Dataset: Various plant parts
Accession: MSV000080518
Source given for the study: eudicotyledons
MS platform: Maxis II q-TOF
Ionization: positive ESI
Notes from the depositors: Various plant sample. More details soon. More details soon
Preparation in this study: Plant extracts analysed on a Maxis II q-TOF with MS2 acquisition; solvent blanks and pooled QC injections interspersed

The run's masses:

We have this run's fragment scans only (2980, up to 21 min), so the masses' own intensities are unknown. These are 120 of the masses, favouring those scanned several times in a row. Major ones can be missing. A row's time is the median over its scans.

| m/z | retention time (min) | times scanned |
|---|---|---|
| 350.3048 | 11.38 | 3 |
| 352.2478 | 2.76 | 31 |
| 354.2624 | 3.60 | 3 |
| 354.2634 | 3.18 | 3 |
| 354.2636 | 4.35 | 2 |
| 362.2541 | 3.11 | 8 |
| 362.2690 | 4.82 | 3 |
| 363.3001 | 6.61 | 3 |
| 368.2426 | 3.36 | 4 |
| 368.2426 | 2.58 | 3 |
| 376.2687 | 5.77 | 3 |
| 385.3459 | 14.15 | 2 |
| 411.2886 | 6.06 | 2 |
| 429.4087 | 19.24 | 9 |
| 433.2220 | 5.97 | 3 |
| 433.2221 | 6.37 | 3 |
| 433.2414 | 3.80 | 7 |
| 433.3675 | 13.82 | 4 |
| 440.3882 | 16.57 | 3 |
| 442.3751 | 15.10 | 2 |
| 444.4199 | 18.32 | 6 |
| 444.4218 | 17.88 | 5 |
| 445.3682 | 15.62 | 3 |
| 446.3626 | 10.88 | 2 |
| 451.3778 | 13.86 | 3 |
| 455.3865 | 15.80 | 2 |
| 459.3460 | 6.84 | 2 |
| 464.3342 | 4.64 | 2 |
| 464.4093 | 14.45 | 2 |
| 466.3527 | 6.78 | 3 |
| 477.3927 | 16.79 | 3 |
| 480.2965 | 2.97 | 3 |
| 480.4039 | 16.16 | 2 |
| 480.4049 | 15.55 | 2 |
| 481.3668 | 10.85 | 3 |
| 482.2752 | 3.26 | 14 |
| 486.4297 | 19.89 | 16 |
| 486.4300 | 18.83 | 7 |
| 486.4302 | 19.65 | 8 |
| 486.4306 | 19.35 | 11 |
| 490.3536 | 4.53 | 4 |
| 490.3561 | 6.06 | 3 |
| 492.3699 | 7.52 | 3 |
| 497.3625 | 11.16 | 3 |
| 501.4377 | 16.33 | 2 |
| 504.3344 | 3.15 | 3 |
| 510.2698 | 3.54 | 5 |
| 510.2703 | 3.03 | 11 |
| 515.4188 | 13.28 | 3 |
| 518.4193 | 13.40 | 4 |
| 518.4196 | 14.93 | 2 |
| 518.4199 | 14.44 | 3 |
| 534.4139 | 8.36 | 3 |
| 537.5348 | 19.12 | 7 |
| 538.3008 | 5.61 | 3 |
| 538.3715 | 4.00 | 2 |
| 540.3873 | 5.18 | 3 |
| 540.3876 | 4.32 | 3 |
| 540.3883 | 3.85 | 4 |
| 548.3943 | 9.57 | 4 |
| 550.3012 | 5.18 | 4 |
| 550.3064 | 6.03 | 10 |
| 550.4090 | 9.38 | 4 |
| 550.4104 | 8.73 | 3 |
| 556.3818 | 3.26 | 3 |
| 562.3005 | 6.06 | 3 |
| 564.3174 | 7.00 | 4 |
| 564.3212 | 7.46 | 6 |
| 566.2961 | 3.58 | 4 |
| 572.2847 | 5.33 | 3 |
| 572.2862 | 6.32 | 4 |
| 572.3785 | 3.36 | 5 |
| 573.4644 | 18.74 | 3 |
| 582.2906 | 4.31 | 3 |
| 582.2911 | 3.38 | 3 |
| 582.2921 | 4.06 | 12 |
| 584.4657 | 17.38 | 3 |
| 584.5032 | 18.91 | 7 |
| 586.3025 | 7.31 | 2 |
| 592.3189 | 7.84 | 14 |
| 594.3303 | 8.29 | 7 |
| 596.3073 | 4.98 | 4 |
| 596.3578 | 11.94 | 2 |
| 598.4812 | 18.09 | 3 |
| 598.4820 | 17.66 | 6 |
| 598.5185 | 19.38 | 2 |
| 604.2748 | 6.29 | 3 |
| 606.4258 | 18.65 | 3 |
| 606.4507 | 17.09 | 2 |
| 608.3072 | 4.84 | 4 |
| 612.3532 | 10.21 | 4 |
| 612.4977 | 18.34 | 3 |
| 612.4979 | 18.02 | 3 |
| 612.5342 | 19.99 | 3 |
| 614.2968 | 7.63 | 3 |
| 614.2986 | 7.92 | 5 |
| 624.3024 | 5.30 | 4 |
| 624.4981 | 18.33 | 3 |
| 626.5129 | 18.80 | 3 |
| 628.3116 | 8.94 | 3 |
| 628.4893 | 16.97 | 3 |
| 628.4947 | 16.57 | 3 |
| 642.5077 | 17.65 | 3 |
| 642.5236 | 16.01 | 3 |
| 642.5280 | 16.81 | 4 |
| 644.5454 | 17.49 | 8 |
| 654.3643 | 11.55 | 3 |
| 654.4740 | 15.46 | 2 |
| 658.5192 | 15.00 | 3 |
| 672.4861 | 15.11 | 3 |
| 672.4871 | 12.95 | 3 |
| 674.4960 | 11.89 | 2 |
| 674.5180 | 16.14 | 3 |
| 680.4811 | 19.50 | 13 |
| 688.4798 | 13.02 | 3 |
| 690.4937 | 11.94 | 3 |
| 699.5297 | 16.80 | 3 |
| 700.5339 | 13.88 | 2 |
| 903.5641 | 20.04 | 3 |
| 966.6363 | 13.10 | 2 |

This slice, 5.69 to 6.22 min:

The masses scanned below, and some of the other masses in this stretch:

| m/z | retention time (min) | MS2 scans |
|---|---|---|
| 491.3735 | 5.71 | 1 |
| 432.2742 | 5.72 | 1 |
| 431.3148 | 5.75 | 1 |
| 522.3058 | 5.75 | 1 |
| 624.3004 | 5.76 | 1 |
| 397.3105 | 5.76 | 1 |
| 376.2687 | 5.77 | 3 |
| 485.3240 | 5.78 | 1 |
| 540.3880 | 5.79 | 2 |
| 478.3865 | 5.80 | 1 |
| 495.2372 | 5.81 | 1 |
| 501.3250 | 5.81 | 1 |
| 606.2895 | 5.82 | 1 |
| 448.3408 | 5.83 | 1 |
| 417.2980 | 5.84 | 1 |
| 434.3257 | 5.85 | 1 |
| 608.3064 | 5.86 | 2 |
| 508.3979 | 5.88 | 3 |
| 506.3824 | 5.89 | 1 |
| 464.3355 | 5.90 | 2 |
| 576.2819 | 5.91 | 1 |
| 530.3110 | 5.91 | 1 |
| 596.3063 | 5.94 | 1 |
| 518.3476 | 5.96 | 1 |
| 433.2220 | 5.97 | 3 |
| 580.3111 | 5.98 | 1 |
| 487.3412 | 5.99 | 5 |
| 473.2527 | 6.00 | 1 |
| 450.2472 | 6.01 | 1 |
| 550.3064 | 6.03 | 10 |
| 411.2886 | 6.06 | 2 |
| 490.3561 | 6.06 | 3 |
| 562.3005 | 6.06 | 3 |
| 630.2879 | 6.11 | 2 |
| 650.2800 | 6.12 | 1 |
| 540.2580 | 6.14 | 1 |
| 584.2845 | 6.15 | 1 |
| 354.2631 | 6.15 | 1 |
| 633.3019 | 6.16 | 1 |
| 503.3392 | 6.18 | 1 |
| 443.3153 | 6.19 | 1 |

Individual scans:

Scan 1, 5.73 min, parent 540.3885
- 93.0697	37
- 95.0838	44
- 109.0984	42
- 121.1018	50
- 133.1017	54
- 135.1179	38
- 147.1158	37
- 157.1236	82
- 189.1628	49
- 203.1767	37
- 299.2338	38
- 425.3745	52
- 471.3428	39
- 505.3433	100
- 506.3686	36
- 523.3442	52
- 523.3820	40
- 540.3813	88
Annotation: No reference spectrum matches. Formula: undetermined. Fragments with one fitting formula: 157.1236 C9H17O2+.

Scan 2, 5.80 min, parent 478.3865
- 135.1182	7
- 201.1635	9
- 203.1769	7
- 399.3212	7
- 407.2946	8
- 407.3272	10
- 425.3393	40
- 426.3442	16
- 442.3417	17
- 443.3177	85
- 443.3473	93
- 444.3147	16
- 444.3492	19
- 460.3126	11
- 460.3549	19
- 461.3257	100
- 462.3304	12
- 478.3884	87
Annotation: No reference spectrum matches. Formula: undetermined. Losses from the precursor: H2O + NH3 to 443.3473.

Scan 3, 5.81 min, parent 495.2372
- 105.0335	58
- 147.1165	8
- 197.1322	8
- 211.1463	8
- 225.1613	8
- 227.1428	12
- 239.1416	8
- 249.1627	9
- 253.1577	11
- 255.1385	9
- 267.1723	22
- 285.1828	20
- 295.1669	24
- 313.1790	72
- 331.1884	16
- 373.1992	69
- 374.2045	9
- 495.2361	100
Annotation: Composition C29H35O7+; not identified further.
Fragment ions:
105.0335 C7H5O+
147.1165 C11H15+
197.1322 C15H17+
211.1463 C16H19+
225.1613 C17H21+
227.1428 C16H19O+
239.1416 C17H19O+
249.1627 C19H21+
253.1577 C18H21O+
255.1385 C17H19O2+
267.1723 C19H23O+
285.1828 C19H25O2+
295.1669 C20H23O2+
313.1790 C20H25O3+
331.1884 C20H27O4+
373.1992 C22H29O5+
495.2361 C29H35O7+ precursor

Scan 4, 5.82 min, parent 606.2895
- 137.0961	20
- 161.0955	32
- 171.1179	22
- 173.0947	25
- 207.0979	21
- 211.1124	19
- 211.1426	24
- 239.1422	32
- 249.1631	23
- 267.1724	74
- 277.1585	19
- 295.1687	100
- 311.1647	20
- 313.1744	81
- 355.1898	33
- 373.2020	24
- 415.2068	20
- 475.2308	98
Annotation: Tentative composition C31H44NO11+. Another ion of the same compound would help confirm this.
Fragment ions:
137.0961 C9H13O+
161.0955 C11H13O+
171.1179 C13H15+
173.0947 C12H13O+
211.1124 C15H15O+
239.1422 C17H19O+
249.1631 C19H21+
267.1724 C19H23O+
277.1585 C20H21O+
295.1687 C20H23O2+
311.1647 C20H23O3+
355.1898 C22H27O4+
415.2068 C24H31O6+
475.2308 C26H35O8+

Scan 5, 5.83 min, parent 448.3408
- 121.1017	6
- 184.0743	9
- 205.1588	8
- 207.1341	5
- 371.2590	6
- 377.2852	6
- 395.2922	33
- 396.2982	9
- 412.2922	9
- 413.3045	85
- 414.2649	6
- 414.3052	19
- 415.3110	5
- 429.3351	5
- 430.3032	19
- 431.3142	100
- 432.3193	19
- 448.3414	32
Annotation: Likely formula C27H42O4 ([M+NH4]+, ion C27H46NO4+).
Fragment ions:
205.1588 C14H21O+
371.2590 C24H35O3+
377.2852 C27H37O+
395.2922 C27H39O2+ (loss of 2 H2O + NH3)
413.3045 C27H41O3+ (loss of H2O + NH3)
431.3142 C27H43O4+ (loss of NH3)
448.3414 C27H46NO4+ precursor

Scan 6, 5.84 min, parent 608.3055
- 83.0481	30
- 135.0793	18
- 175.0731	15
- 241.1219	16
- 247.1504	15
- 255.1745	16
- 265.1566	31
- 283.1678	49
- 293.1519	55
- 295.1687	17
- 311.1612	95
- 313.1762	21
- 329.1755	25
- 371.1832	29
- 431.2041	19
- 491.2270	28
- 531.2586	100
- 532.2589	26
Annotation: Composition C31H46NO11+; not identified further.
Fragment ions:
83.0481 C5H7O+
135.0793 C9H11O+
175.0731 C11H11O2+
241.1219 C16H17O2+
247.1504 C19H19+
255.1745 C18H23O+
265.1566 C19H21O+
283.1678 C19H23O2+
293.1519 C20H21O2+
295.1687 C20H23O2+
311.1612 C20H23O3+
313.1762 C20H25O3+
329.1755 C20H25O4+
371.1832 C22H27O5+
431.2041 C24H31O7+
491.2270 C26H35O9+
531.2586 C29H39O9+ (loss of C2H7NO2)
532.2589 C28H38NO9+ (loss of C3H8O2)

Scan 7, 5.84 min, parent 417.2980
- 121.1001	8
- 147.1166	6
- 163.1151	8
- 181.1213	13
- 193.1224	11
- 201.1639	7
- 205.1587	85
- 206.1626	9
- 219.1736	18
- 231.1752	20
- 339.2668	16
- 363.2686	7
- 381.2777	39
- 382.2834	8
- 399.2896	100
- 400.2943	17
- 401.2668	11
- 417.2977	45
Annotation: Tentative composition C26H41O4+.
Fragment ions:
147.1166 C11H15+
181.1213 C11H17O2+
193.1224 C12H17O2+
201.1639 C15H21+
205.1587 C14H21O+
219.1736 C15H23O+
231.1752 C16H23O+
339.2668 C24H35O+ (loss of C2H6O3)
363.2686 C26H35O+ (loss of 3 H2O)
381.2777 C26H37O2+ (loss of 2 H2O)
399.2896 C26H39O3+ (loss of H2O)
401.2668 C25H37O4+ (loss of CH4)
417.2977 C26H41O4+ precursor

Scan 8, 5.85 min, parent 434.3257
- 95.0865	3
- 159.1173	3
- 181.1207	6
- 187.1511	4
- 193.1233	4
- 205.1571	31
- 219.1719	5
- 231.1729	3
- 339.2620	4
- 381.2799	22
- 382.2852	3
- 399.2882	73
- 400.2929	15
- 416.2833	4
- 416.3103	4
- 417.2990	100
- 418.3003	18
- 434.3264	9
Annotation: Likely formula C26H40O4 ([M+NH4]+, ion C26H44NO4+).
Fragment ions:
181.1207 C11H17O2+
205.1571 C14H21O+
219.1719 C15H23O+
381.2799 C26H37O2+ (loss of 2 H2O + NH3)
399.2882 C26H39O3+ (loss of H2O + NH3)
416.3103 C26H42NO3+ (loss of H2O)
417.2990 C26H41O4+ (loss of NH3)
434.3264 C26H44NO4+ precursor
Possible structures for C26H40O4 [M+NH4]+ (probability):
CC=C1C(=O)C2C(CCC3(C)C(C(C)CCC(=O)O)CCC23)C2(C)CCC(O)CC12 0.08
CC1(C)C(=O)CCC2(C)C1CCC1(C)C2CCC2C(C(=O)CCC(=O)O)CCC21C (in silico) 0.03
something else 0.89

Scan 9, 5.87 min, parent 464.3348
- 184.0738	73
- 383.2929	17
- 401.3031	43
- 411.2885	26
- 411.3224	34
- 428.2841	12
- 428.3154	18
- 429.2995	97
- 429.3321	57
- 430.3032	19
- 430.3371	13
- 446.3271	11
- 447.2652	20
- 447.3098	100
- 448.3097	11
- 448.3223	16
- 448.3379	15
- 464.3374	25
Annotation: Formula only (level 4): ion C27H46NO5+; adduct uncertain.
Fragment ions:
383.2929 C26H39O2+
401.3031 C26H41O3+ (loss of CH5NO2)
411.2885 C27H39O3+ (loss of 2 H2O + NH3)
428.3154 C27H42NO3+ (loss of 2 H2O)
429.2995 C27H41O4+ (loss of H2O + NH3)
446.3271 C27H44NO4+ (loss of H2O)
447.3098 C27H43O5+ (loss of NH3)
448.3097 C26H42NO5+ (loss of CH4)
464.3374 C27H46NO5+ precursor

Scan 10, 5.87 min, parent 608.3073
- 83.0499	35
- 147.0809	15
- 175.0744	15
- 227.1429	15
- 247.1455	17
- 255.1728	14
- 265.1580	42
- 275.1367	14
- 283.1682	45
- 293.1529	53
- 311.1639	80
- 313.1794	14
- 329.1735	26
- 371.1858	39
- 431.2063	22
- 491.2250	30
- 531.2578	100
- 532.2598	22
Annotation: Likely formula C31H42O11 ([M+NH4]+, ion C31H46NO11+).
Fragment ions:
83.0499 C5H7O+
147.0809 C10H11O+
175.0744 C11H11O2+
227.1429 C16H19O+
247.1455 C19H19+
255.1728 C18H23O+
265.1580 C19H21O+
283.1682 C19H23O2+
293.1529 C20H21O2+
311.1639 C20H23O3+
313.1794 C20H25O3+
329.1735 C20H25O4+
371.1858 C22H27O5+
431.2063 C24H31O7+
491.2250 C26H35O9+
531.2578 C29H39O9+ (loss of C2H7NO2)

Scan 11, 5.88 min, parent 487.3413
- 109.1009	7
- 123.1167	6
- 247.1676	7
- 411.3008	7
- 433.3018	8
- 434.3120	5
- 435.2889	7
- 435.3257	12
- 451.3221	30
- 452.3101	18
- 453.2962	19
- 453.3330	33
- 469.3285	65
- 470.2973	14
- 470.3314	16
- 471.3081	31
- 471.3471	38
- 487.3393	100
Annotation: Tentative composition C30H47O5+.
Fragment ions:
109.1009 C8H13+
247.1676 C16H23O2+
435.2889 C29H39O3+
451.3221 C30H43O3+ (loss of 2 H2O)
453.2962 C29H41O4+
469.3285 C30H45O4+ (loss of H2O)
471.3081 C29H43O5+ (loss of CH4)
487.3393 C30H47O5+ precursor

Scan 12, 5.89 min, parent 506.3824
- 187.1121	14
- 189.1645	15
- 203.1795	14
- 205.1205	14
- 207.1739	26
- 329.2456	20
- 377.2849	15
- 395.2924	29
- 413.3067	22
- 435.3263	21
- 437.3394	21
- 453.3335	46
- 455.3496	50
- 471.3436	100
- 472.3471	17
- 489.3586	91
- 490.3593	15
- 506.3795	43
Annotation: Tentative composition C30H52NO5+.
Fragment ions:
187.1121 C13H15O+
205.1205 C13H17O2+
207.1739 C14H23O+
329.2456 C22H33O2+
377.2849 C27H37O+
395.2924 C27H39O2+
413.3067 C27H41O3+
435.3263 C30H43O2+
453.3335 C30H45O3+ (loss of 2 H2O + NH3)
471.3436 C30H47O4+ (loss of H2O + NH3)
489.3586 C30H49O5+ (loss of NH3)
506.3795 C30H52NO5+ precursor

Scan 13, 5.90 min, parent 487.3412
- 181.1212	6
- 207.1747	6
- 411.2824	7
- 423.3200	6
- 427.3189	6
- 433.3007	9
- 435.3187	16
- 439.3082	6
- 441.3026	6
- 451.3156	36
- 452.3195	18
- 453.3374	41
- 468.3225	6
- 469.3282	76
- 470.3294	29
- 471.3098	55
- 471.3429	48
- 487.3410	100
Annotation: Composition C30H47O5+; not identified further.
Fragment ions:
181.1212 C11H17O2+
207.1747 C14H23O+
423.3200 C29H43O2+ (loss of CH2O2 + H2O)
427.3189 C28H43O3+ (loss of C2H4O2)
441.3026 C28H41O4+ (loss of C2H6O)
451.3156 C30H43O3+ (loss of 2 H2O)
469.3282 C30H45O4+ (loss of H2O)
471.3098 C29H43O5+ (loss of CH4)
487.3410 C30H47O5+ precursor

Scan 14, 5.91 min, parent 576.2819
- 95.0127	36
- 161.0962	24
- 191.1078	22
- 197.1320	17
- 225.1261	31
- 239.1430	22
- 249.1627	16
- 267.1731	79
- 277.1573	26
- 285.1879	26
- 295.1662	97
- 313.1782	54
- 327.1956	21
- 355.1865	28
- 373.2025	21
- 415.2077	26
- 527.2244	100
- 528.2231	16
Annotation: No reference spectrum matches. Formula candidates: C27H46NO10S+, score 0.12. Losses from the precursor: C8H13NO5 to 373.2025.

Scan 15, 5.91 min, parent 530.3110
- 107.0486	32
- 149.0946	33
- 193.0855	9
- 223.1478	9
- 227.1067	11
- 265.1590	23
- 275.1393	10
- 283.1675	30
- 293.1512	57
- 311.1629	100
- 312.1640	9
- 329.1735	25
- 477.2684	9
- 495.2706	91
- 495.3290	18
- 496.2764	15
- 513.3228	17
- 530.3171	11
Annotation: Tentative composition C30H44NO7+.
Fragment ions:
107.0486 C7H7O+
149.0946 C10H13O+
193.0855 C11H13O3+
223.1478 C17H19+
227.1067 C15H15O2+
265.1590 C19H21O+
275.1393 C20H19O+
283.1675 C19H23O2+
293.1512 C20H21O2+
311.1629 C20H23O3+
329.1735 C20H25O4+
495.2706 C30H39O6+ (loss of H2O + NH3)

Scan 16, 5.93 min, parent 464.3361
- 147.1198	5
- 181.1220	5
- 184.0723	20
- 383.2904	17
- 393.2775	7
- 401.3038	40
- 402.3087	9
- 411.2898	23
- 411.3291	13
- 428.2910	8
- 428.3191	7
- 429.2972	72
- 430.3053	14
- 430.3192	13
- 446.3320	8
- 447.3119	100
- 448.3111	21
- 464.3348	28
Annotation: Likely formula C27H42O5 ([M+NH4]+, ion C27H46NO5+).
Fragment ions:
181.1220 C11H17O2+
383.2904 C26H39O2+
393.2775 C27H37O2+
401.3038 C26H41O3+ (loss of CH5NO2)
411.2898 C27H39O3+ (loss of 2 H2O + NH3)
428.3191 C27H42NO3+ (loss of 2 H2O)
429.2972 C27H41O4+ (loss of H2O + NH3)
447.3119 C27H43O5+ (loss of NH3)
464.3348 C27H46NO5+ precursor

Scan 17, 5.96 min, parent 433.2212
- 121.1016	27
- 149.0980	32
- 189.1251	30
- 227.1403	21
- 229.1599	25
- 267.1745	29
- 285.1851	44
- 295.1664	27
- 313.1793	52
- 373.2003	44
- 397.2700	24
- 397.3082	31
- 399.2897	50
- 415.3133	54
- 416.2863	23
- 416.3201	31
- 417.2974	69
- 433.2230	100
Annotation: Tentative composition C24H33O7+.
Fragment ions:
189.1251 C13H17O+
227.1403 C16H19O+
229.1599 C16H21O+
267.1745 C19H23O+
285.1851 C19H25O2+
295.1664 C20H23O2+
313.1793 C20H25O3+
373.2003 C22H29O5+ (loss of C2H4O2)
433.2230 C24H33O7+ precursor

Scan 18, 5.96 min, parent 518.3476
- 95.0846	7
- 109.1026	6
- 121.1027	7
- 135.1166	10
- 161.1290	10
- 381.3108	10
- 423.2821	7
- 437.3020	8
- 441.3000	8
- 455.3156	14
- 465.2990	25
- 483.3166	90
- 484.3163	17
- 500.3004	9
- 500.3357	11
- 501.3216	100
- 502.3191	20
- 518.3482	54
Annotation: Likely formula C30H44O6 ([M+NH4]+, ion C30H48NO6+).
Fragment ions:
95.0846 C7H11+
109.1026 C8H13+
381.3108 C27H41O+
437.3020 C29H41O3+
441.3000 C28H41O4+ (loss of C2H7NO2)
455.3156 C29H43O4+ (loss of CH5NO2)
465.2990 C30H41O4+ (loss of 2 H2O + NH3)
500.3357 C30H46NO5+ (loss of H2O)
501.3216 C30H45O6+ (loss of NH3)
502.3191 C29H44NO6+ (loss of CH4)
518.3482 C30H48NO6+ precursor

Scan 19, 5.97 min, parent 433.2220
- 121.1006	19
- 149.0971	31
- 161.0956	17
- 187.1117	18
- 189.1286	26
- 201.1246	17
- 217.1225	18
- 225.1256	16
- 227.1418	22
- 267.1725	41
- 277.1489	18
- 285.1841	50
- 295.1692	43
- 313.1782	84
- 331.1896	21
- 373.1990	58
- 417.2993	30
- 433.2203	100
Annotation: Likely formula C24H32O7 ([M+H]+, ion C24H33O7+).
Fragment ions:
149.0971 C10H13O+
161.0956 C11H13O+
187.1117 C13H15O+
189.1286 C13H17O+
201.1246 C14H17O+
217.1225 C14H17O2+
225.1256 C16H17O+
227.1418 C16H19O+
267.1725 C19H23O+
285.1841 C19H25O2+
295.1692 C20H23O2+
313.1782 C20H25O3+
331.1896 C20H27O4+
373.1990 C22H29O5+ (loss of C2H4O2)
433.2203 C24H33O7+ precursor

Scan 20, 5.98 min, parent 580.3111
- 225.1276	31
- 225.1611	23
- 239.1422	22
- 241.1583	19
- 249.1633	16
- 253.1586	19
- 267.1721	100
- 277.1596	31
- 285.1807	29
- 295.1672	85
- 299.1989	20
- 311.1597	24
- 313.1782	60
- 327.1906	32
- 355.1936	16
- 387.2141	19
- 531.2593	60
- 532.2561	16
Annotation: Composition C30H46NO10+; not identified further.
Fragment ions:
225.1276 C16H17O+
225.1611 C17H21+
239.1422 C17H19O+
241.1583 C17H21O+
249.1633 C19H21+
253.1586 C18H21O+
267.1721 C19H23O+
277.1596 C20H21O+
295.1672 C20H23O2+
299.1989 C20H27O2+
313.1782 C20H25O3+
387.2141 C23H31O5+
531.2593 C29H39O9+
532.2561 C28H38NO9+

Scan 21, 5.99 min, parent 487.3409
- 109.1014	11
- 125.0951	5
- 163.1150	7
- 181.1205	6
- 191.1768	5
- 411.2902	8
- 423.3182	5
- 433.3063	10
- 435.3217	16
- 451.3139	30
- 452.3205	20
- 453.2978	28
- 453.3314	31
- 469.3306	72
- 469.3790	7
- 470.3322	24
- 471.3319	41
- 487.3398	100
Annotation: Composition C30H47O5+; not identified further.

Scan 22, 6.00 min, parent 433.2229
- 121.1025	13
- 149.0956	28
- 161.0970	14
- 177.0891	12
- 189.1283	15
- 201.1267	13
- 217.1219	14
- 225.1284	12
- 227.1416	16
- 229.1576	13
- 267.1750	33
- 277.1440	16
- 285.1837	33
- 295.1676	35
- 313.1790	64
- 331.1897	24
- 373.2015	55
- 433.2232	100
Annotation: Likely formula C24H32O7 ([M+H]+, ion C24H33O7+).
Fragment ions:
149.0956 C10H13O+
161.0970 C11H13O+
177.0891 C11H13O2+
189.1283 C13H17O+
201.1267 C14H17O+
217.1219 C14H17O2+
225.1284 C16H17O+
227.1416 C16H19O+
229.1576 C16H21O+
267.1750 C19H23O+
277.1440 C16H21O4+
285.1837 C19H25O2+
295.1676 C20H23O2+
313.1790 C20H25O3+
331.1897 C20H27O4+
373.2015 C22H29O5+ (loss of C2H4O2)
433.2232 C24H33O7+ precursor

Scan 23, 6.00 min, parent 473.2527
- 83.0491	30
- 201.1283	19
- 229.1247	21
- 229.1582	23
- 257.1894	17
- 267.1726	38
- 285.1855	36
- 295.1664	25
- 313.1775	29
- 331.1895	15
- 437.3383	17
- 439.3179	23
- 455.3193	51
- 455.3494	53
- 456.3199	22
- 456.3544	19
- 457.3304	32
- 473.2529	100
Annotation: Tentative composition C27H37O7+.
Fragment ions:
83.0491 C5H7O+
201.1283 C14H17O+
229.1582 C16H21O+
257.1894 C18H25O+
267.1726 C19H23O+
285.1855 C19H25O2+
295.1664 C20H23O2+
313.1775 C20H25O3+
331.1895 C20H27O4+
473.2529 C27H37O7+ precursor

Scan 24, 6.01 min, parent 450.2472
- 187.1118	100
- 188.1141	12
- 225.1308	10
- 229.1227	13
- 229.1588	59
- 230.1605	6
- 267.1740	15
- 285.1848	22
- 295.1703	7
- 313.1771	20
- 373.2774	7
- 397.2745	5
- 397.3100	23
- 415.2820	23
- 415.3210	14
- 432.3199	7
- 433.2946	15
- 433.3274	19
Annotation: Tentative composition C24H36NO7+. Another ion of the same compound would help confirm this.
Fragment ions:
187.1118 C13H15O+
225.1308 C9H21O6+
229.1227 C15H17O2+
229.1588 C16H21O+
267.1740 C19H23O+
285.1848 C19H25O2+
313.1771 C20H25O3+

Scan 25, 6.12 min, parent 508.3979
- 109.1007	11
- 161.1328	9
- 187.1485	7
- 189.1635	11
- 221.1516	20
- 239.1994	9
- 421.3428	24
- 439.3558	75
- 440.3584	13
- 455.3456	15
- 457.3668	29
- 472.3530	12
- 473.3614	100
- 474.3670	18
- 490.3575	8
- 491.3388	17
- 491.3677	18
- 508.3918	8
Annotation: Likely formula C30H50O5 ([M+NH4]+, ion C30H54NO5+).

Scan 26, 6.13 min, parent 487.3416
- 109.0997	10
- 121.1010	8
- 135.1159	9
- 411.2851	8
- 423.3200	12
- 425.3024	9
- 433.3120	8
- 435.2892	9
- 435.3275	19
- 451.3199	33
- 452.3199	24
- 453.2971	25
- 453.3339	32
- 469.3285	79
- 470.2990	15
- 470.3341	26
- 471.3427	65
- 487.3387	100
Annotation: Composition C30H47O5+; not identified further.
Fragment ions:
109.0997 C8H13+
411.2851 C27H39O3+ (loss of C3H8O2)
423.3200 C29H43O2+ (loss of CH2O2 + H2O)
425.3024 C28H41O3+ (loss of C2H6O2)
433.3120 C30H41O2+ (loss of 3 H2O)
435.2892 C29H39O3+
451.3199 C30H43O3+ (loss of 2 H2O)
453.2971 C29H41O4+
469.3285 C30H45O4+ (loss of H2O)
487.3387 C30H47O5+ precursor

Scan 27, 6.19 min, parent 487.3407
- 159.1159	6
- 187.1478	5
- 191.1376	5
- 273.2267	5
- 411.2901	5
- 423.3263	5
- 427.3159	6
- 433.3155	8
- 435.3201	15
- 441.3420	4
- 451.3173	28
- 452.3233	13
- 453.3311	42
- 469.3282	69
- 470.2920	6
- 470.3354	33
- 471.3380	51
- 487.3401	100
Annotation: Composition C30H47O5+; not identified further.
Fragment ions:
159.1159 C12H15+
187.1478 C14H19+
411.2901 C27H39O3+ (loss of C3H8O2)
423.3263 C29H43O2+ (loss of CH2O2 + H2O)
427.3159 C28H43O3+ (loss of C2H4O2)
451.3173 C30H43O3+ (loss of 2 H2O)
469.3282 C30H45O4+ (loss of H2O)
487.3401 C30H47O5+ precursor

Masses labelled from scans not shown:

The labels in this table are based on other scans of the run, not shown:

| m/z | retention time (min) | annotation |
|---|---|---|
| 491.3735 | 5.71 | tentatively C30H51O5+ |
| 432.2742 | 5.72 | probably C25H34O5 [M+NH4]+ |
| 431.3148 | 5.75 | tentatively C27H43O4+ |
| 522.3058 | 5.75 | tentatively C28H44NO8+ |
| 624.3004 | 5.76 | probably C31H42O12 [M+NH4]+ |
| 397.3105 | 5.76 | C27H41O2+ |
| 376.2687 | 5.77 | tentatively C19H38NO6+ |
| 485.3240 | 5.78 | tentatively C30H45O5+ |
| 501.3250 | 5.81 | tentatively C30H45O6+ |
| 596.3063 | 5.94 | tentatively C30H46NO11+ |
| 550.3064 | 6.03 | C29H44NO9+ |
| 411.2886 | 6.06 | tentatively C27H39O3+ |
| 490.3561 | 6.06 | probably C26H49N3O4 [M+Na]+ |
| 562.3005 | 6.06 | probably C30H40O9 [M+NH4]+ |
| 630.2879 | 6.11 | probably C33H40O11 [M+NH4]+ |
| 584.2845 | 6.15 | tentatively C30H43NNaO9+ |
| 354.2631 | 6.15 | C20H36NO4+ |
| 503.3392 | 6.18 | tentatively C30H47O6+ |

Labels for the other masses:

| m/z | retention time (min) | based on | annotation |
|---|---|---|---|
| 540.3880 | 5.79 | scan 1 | unassigned |
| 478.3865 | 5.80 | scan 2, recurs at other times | unassigned (perhaps background, or a peak's tail) |
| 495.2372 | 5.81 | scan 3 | C29H35O7+ |
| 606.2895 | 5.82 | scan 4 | tentatively C31H44NO11+ |
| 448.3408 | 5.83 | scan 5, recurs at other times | probably C27H42O4 [M+NH4]+ (perhaps background, or a peak's tail) |
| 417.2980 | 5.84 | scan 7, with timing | probably [M+H]+ of the molecule that gives 434.3257 (C26H40O4) |
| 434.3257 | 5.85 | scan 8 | probably C26H40O4 [M+NH4]+ |
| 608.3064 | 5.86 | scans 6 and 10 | probably C31H42O11 [M+NH4]+ |
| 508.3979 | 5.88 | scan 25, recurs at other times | probably C30H50O5 [M+NH4]+ (perhaps background, or a peak's tail) |
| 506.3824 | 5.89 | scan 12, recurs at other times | tentatively C30H52NO5+ (perhaps background, or a peak's tail) |
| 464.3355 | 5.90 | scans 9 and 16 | probably C27H42O5 [M+NH4]+ |
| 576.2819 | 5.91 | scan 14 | unassigned |
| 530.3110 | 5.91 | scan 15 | tentatively C30H44NO7+ |
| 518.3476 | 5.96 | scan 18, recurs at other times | probably C30H44O6 [M+NH4]+ (perhaps background, or a peak's tail) |
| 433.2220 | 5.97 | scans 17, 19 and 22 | probably C24H32O7 [M+H]+ |
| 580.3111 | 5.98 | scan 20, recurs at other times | C30H46NO10+ (perhaps background, or a peak's tail) |
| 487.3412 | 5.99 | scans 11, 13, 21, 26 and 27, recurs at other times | tentatively C30H47O5+ (perhaps background, or a peak's tail) |
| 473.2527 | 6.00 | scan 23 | tentatively C27H37O7+ |
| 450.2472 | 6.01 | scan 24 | tentatively C24H36NO7+ |
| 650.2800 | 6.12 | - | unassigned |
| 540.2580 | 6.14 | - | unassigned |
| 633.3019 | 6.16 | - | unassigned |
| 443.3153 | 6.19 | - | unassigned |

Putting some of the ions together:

- At 5.85 min, 2 masses probably come from one molecule, C26H40O4: 434.3257 [M+NH4]+ and 417.2980 [M+H]+.